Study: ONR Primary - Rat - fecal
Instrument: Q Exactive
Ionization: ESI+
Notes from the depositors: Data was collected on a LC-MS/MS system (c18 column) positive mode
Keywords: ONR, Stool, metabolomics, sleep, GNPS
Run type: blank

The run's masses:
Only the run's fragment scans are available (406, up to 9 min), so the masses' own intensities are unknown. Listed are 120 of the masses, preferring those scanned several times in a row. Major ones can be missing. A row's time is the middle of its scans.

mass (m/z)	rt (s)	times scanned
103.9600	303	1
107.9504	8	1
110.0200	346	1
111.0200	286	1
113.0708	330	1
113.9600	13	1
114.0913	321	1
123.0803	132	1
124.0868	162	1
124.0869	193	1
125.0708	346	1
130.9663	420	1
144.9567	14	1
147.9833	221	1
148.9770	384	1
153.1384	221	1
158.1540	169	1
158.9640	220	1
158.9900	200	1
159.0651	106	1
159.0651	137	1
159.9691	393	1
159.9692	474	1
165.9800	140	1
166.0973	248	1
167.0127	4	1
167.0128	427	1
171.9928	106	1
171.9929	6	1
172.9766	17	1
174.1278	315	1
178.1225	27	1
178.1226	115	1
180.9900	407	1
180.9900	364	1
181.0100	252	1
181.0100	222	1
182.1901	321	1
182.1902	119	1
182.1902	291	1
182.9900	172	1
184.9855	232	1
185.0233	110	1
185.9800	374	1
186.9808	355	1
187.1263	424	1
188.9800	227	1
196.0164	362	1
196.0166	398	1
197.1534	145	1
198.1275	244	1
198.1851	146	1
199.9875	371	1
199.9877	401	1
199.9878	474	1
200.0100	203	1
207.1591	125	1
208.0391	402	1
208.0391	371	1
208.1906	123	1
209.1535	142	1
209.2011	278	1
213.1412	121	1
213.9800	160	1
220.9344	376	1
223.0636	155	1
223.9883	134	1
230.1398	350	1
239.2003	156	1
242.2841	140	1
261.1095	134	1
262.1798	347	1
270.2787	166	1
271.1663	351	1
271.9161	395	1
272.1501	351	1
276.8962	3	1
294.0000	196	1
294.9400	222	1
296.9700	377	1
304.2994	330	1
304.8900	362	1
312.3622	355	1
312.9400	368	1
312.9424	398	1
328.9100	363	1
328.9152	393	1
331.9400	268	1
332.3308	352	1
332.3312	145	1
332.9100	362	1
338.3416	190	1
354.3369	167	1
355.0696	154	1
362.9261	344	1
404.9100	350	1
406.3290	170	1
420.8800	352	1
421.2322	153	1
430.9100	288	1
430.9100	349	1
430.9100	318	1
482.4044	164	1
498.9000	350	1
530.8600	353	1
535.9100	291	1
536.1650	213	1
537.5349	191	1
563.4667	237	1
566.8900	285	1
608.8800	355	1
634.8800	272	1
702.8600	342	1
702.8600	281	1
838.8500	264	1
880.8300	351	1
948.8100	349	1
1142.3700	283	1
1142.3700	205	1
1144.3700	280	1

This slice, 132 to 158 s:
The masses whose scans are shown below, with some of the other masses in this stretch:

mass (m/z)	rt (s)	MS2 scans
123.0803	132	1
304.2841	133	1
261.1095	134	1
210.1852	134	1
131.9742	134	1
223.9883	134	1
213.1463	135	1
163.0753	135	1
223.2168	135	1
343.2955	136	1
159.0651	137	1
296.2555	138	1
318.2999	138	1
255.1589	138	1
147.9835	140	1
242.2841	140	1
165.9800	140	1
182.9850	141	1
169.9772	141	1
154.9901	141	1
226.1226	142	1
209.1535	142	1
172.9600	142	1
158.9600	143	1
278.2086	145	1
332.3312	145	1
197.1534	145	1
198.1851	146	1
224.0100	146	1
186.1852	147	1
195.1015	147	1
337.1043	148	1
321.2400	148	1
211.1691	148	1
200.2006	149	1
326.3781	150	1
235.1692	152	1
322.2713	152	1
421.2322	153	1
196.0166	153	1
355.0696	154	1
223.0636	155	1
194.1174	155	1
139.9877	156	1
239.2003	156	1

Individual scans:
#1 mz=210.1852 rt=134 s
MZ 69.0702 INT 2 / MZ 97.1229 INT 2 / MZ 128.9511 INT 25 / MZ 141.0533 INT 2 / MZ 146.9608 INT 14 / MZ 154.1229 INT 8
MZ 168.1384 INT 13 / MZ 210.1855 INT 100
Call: Neutral losses: C3H6 to 168.1384, C4H8 to 154.1229.

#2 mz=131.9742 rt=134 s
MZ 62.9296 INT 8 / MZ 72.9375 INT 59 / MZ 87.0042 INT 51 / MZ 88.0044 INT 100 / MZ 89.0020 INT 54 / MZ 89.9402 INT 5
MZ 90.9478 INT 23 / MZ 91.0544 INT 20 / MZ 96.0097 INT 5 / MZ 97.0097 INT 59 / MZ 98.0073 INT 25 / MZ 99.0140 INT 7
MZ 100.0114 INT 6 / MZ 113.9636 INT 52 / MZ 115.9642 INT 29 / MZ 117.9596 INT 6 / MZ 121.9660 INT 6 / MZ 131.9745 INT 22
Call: Likely iron adduct ion: FeC2H6NO2+. (p = 0.97)

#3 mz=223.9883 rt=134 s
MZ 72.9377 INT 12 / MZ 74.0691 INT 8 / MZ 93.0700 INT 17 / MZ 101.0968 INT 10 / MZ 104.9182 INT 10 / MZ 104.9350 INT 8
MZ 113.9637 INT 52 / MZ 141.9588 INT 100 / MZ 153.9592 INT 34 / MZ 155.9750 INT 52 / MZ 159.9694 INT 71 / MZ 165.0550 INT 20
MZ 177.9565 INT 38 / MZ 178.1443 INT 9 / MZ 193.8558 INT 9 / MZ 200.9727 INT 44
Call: Reads as inorganic or metal-containing ion. (p = 0.80)

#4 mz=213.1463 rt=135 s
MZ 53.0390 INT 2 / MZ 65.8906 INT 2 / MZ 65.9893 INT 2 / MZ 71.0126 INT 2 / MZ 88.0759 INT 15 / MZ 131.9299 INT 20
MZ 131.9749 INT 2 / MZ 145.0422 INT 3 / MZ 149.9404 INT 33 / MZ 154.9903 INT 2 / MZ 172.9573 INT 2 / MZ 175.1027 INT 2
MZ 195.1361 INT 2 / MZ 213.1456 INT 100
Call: Reads as inorganic or metal-containing ion. (p = 0.80)

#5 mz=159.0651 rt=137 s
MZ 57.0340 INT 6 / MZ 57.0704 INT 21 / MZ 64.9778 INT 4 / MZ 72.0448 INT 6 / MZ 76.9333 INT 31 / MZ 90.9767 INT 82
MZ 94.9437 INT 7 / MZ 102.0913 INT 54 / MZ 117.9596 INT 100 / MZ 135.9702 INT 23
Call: Reads as inorganic or metal-containing ion. (p = 0.80)

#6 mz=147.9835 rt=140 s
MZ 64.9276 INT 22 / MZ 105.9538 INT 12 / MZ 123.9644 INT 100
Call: Reads as inorganic or metal-containing ion. (p = 0.80)

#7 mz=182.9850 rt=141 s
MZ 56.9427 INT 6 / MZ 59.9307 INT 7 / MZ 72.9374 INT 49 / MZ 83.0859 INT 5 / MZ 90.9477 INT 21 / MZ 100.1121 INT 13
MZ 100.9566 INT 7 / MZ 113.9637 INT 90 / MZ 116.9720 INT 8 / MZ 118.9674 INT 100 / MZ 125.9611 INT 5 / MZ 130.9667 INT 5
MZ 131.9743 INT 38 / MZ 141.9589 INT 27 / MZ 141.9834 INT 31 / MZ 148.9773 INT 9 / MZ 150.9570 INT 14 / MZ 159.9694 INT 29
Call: Reads as inorganic or metal-containing ion. (p = 0.80)

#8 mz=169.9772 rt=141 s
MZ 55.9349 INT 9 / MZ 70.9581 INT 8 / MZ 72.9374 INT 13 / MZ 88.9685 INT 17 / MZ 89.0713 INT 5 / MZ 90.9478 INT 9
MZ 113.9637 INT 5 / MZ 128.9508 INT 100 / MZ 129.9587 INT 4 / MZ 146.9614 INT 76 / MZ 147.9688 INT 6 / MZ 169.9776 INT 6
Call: Reads as inorganic or metal-containing ion. (p = 0.80)

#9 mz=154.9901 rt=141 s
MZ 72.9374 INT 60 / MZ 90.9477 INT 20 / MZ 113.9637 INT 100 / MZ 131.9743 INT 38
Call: Reads as inorganic or metal-containing ion. (p = 0.80)

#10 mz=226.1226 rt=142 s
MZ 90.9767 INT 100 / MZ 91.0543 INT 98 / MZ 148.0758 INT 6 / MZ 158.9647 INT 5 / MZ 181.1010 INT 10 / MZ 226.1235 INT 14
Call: Ion formula C15H16NO+; adduct and structure open.

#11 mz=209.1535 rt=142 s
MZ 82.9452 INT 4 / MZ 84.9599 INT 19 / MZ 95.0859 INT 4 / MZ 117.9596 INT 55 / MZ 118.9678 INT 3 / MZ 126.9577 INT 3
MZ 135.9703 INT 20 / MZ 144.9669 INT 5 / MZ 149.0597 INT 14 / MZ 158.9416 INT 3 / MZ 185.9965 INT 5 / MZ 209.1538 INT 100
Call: Ion formula probably C13H21O2+. This spectrum alone may not be enough to confirm it.

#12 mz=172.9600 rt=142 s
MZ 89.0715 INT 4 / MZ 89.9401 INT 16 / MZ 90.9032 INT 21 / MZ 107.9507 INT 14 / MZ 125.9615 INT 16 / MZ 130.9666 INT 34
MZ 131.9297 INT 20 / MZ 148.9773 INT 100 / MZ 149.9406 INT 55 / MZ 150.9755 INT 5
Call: Reads as inorganic or metal-containing ion. (p = 0.80)

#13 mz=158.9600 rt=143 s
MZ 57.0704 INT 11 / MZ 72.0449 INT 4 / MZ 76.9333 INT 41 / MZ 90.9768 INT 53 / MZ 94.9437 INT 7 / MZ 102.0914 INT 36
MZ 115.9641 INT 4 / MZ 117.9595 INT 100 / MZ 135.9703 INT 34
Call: Reads as inorganic or metal-containing ion. (p = 0.80)

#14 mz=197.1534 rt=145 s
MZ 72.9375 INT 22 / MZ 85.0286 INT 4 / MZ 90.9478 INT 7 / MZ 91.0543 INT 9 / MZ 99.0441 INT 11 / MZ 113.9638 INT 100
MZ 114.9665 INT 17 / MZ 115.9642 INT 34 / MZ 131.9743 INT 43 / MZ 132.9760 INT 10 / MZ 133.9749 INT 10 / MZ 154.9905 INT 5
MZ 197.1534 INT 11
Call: Reads as inorganic or metal-containing ion. (p = 0.80)

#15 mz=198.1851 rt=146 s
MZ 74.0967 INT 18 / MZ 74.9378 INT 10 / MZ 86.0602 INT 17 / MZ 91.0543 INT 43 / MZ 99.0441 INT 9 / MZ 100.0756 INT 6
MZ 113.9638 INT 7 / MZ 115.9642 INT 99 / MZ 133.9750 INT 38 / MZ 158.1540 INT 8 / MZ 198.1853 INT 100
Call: Ion formula probably C12H24NO+.

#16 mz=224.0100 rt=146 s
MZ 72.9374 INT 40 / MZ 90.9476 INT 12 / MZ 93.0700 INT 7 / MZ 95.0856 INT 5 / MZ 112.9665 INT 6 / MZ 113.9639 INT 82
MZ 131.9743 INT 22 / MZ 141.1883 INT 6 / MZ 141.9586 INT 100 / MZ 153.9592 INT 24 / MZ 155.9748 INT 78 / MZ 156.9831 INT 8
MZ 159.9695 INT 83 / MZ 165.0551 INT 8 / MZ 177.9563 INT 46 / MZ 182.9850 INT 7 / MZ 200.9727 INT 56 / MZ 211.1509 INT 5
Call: Reads as inorganic or metal-containing ion. (p = 0.80)

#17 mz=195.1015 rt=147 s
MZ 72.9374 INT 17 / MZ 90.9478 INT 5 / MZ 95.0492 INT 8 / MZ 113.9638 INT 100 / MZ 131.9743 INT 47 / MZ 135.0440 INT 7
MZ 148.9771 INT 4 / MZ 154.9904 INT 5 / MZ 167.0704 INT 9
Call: Likely formula C11H14O3 ([M+H]+, ion C11H15O3+). Much of the strong signal is not assigned to this ion.

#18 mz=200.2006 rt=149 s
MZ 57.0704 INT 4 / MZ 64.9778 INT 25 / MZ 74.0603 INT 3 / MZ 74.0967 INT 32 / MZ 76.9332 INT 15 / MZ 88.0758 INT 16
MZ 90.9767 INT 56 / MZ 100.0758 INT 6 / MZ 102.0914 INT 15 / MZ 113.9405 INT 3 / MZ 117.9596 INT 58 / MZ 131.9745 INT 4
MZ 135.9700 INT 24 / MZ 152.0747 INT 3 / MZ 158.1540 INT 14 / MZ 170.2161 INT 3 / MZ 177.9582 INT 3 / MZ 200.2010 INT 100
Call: Likely formula C12H25NO ([M+H]+, ion C12H26NO+). Much of the strong signal is not assigned to this ion.

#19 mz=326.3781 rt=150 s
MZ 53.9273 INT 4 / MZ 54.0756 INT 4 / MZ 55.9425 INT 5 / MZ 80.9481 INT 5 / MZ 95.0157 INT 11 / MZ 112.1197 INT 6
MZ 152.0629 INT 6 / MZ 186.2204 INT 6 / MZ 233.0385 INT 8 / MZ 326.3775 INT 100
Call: Ion formula probably C22H48N+.

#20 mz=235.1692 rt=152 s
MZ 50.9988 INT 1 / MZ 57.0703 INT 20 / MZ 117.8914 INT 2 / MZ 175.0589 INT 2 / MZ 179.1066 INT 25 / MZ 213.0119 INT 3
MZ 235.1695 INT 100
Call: [M+H]+ of C15H22O2; best candidate, uncertain: 3,5-Ditert-butyl-4-hydroxybenzaldehyde, CC(C)(C)c1cc(C=O)cc(C(C)(C)C)c1O. (p = 0.52).
Ranked candidates for C15H22O2 [M+H]+:
3,5-Ditert-butyl-4-hydroxybenzaldehyde, CC(C)(C)c1cc(C=O)cc(C(C)(C)C)c1O (0.52)
3,5-Di-tert-butylsalicylaldehyde, CC(C)(C)c1cc(C=O)c(O)c(C(C)(C)C)c1 (0.07)
1-(4-butoxyphenyl)pentan-1-one, CCCCOc1ccc(C(=O)CCCC)cc1 (0.05)
something else (0.36)
Peaks:
m/z 57.0703 C4H9+ loss of C11H14O2
m/z 179.1066 C11H15O2+ loss of C4H8
m/z 235.1695 C15H23O2+ precursor

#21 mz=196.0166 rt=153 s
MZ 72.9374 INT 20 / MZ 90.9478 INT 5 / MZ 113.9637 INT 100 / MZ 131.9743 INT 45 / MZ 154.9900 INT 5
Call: Reads as inorganic or metal-containing ion. (p = 0.80)

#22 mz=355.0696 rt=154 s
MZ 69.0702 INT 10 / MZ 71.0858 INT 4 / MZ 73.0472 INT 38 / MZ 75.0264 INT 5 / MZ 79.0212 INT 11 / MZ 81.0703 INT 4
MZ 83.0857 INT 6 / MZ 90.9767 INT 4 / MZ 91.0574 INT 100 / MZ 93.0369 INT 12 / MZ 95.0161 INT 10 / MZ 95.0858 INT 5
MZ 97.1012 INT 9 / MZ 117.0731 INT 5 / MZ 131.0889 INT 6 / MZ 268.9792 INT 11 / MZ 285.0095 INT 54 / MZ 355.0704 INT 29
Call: Not annotated.

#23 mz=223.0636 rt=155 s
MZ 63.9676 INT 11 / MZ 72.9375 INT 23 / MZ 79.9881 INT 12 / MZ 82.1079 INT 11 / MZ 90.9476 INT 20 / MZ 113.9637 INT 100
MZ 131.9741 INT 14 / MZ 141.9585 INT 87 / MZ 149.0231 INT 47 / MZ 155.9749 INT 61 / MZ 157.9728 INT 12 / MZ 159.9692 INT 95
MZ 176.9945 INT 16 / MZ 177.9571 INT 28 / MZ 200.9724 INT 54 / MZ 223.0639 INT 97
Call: Reads as inorganic or metal-containing ion. (p = 0.80)

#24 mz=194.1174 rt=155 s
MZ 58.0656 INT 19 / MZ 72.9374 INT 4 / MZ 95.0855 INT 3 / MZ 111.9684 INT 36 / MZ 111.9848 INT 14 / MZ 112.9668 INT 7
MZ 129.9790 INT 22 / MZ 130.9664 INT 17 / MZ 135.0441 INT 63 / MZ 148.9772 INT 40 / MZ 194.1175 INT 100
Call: Likely formula C11H16NO2 ([M]+, ion C11H16NO2+).

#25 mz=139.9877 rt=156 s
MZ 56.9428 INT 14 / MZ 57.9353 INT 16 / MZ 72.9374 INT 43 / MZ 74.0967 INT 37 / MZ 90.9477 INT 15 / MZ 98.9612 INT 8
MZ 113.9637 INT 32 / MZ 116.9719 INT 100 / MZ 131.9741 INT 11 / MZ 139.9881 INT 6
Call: Reads as inorganic or metal-containing ion. (p = 0.80)

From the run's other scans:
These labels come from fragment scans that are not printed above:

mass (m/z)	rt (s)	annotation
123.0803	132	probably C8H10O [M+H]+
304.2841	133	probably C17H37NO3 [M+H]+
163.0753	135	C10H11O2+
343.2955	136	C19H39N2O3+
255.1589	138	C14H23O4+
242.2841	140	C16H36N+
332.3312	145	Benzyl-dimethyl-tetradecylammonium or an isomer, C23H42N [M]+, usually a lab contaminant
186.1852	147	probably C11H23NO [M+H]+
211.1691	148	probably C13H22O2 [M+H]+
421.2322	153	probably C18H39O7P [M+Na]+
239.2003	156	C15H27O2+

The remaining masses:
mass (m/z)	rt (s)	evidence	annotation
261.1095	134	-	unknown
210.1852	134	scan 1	unknown
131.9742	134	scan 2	probably an iron adduct ion
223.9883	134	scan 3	probably an inorganic or metal-containing ion
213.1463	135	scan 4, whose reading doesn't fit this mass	unknown
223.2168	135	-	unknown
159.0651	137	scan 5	probably an inorganic or metal-containing ion
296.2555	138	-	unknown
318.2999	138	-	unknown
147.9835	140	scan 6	probably an inorganic or metal-containing ion
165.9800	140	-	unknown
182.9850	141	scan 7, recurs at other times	probably an inorganic or metal-containing ion (perhaps background, or a peak's tail)
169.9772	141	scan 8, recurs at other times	probably an inorganic or metal-containing ion (perhaps background, or a peak's tail)
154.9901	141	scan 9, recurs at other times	probably an inorganic or metal-containing ion (perhaps background, or a peak's tail)
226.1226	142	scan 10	probably C15H16NO+
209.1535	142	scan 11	tentatively C13H21O2+
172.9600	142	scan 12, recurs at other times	probably an inorganic or metal-containing ion (perhaps background, or a peak's tail)
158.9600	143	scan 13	probably an inorganic or metal-containing ion
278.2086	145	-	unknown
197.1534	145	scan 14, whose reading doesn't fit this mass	unknown
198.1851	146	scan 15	tentatively C12H24NO+
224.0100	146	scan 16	probably an inorganic or metal-containing ion
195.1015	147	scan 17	probably C11H14O3 [M+H]+ (the spectrum may be mixed)
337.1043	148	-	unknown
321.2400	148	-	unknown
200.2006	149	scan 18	probably C12H25NO [M+H]+ (the spectrum may be mixed)
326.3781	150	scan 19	tentatively C22H48N+
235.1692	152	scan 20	tentatively 3,5-Ditert-butyl-4-hydroxybenzaldehyde, C15H22O2 [M+H]+, usually a lab contaminant
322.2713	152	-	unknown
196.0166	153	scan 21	probably an inorganic or metal-containing ion
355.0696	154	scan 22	unknown
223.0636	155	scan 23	probably an inorganic or metal-containing ion
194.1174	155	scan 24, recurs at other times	probably C11H16NO2 [M]+ (perhaps background, or a peak's tail)
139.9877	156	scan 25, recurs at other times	probably an inorganic or metal-containing ion (perhaps background, or a peak's tail)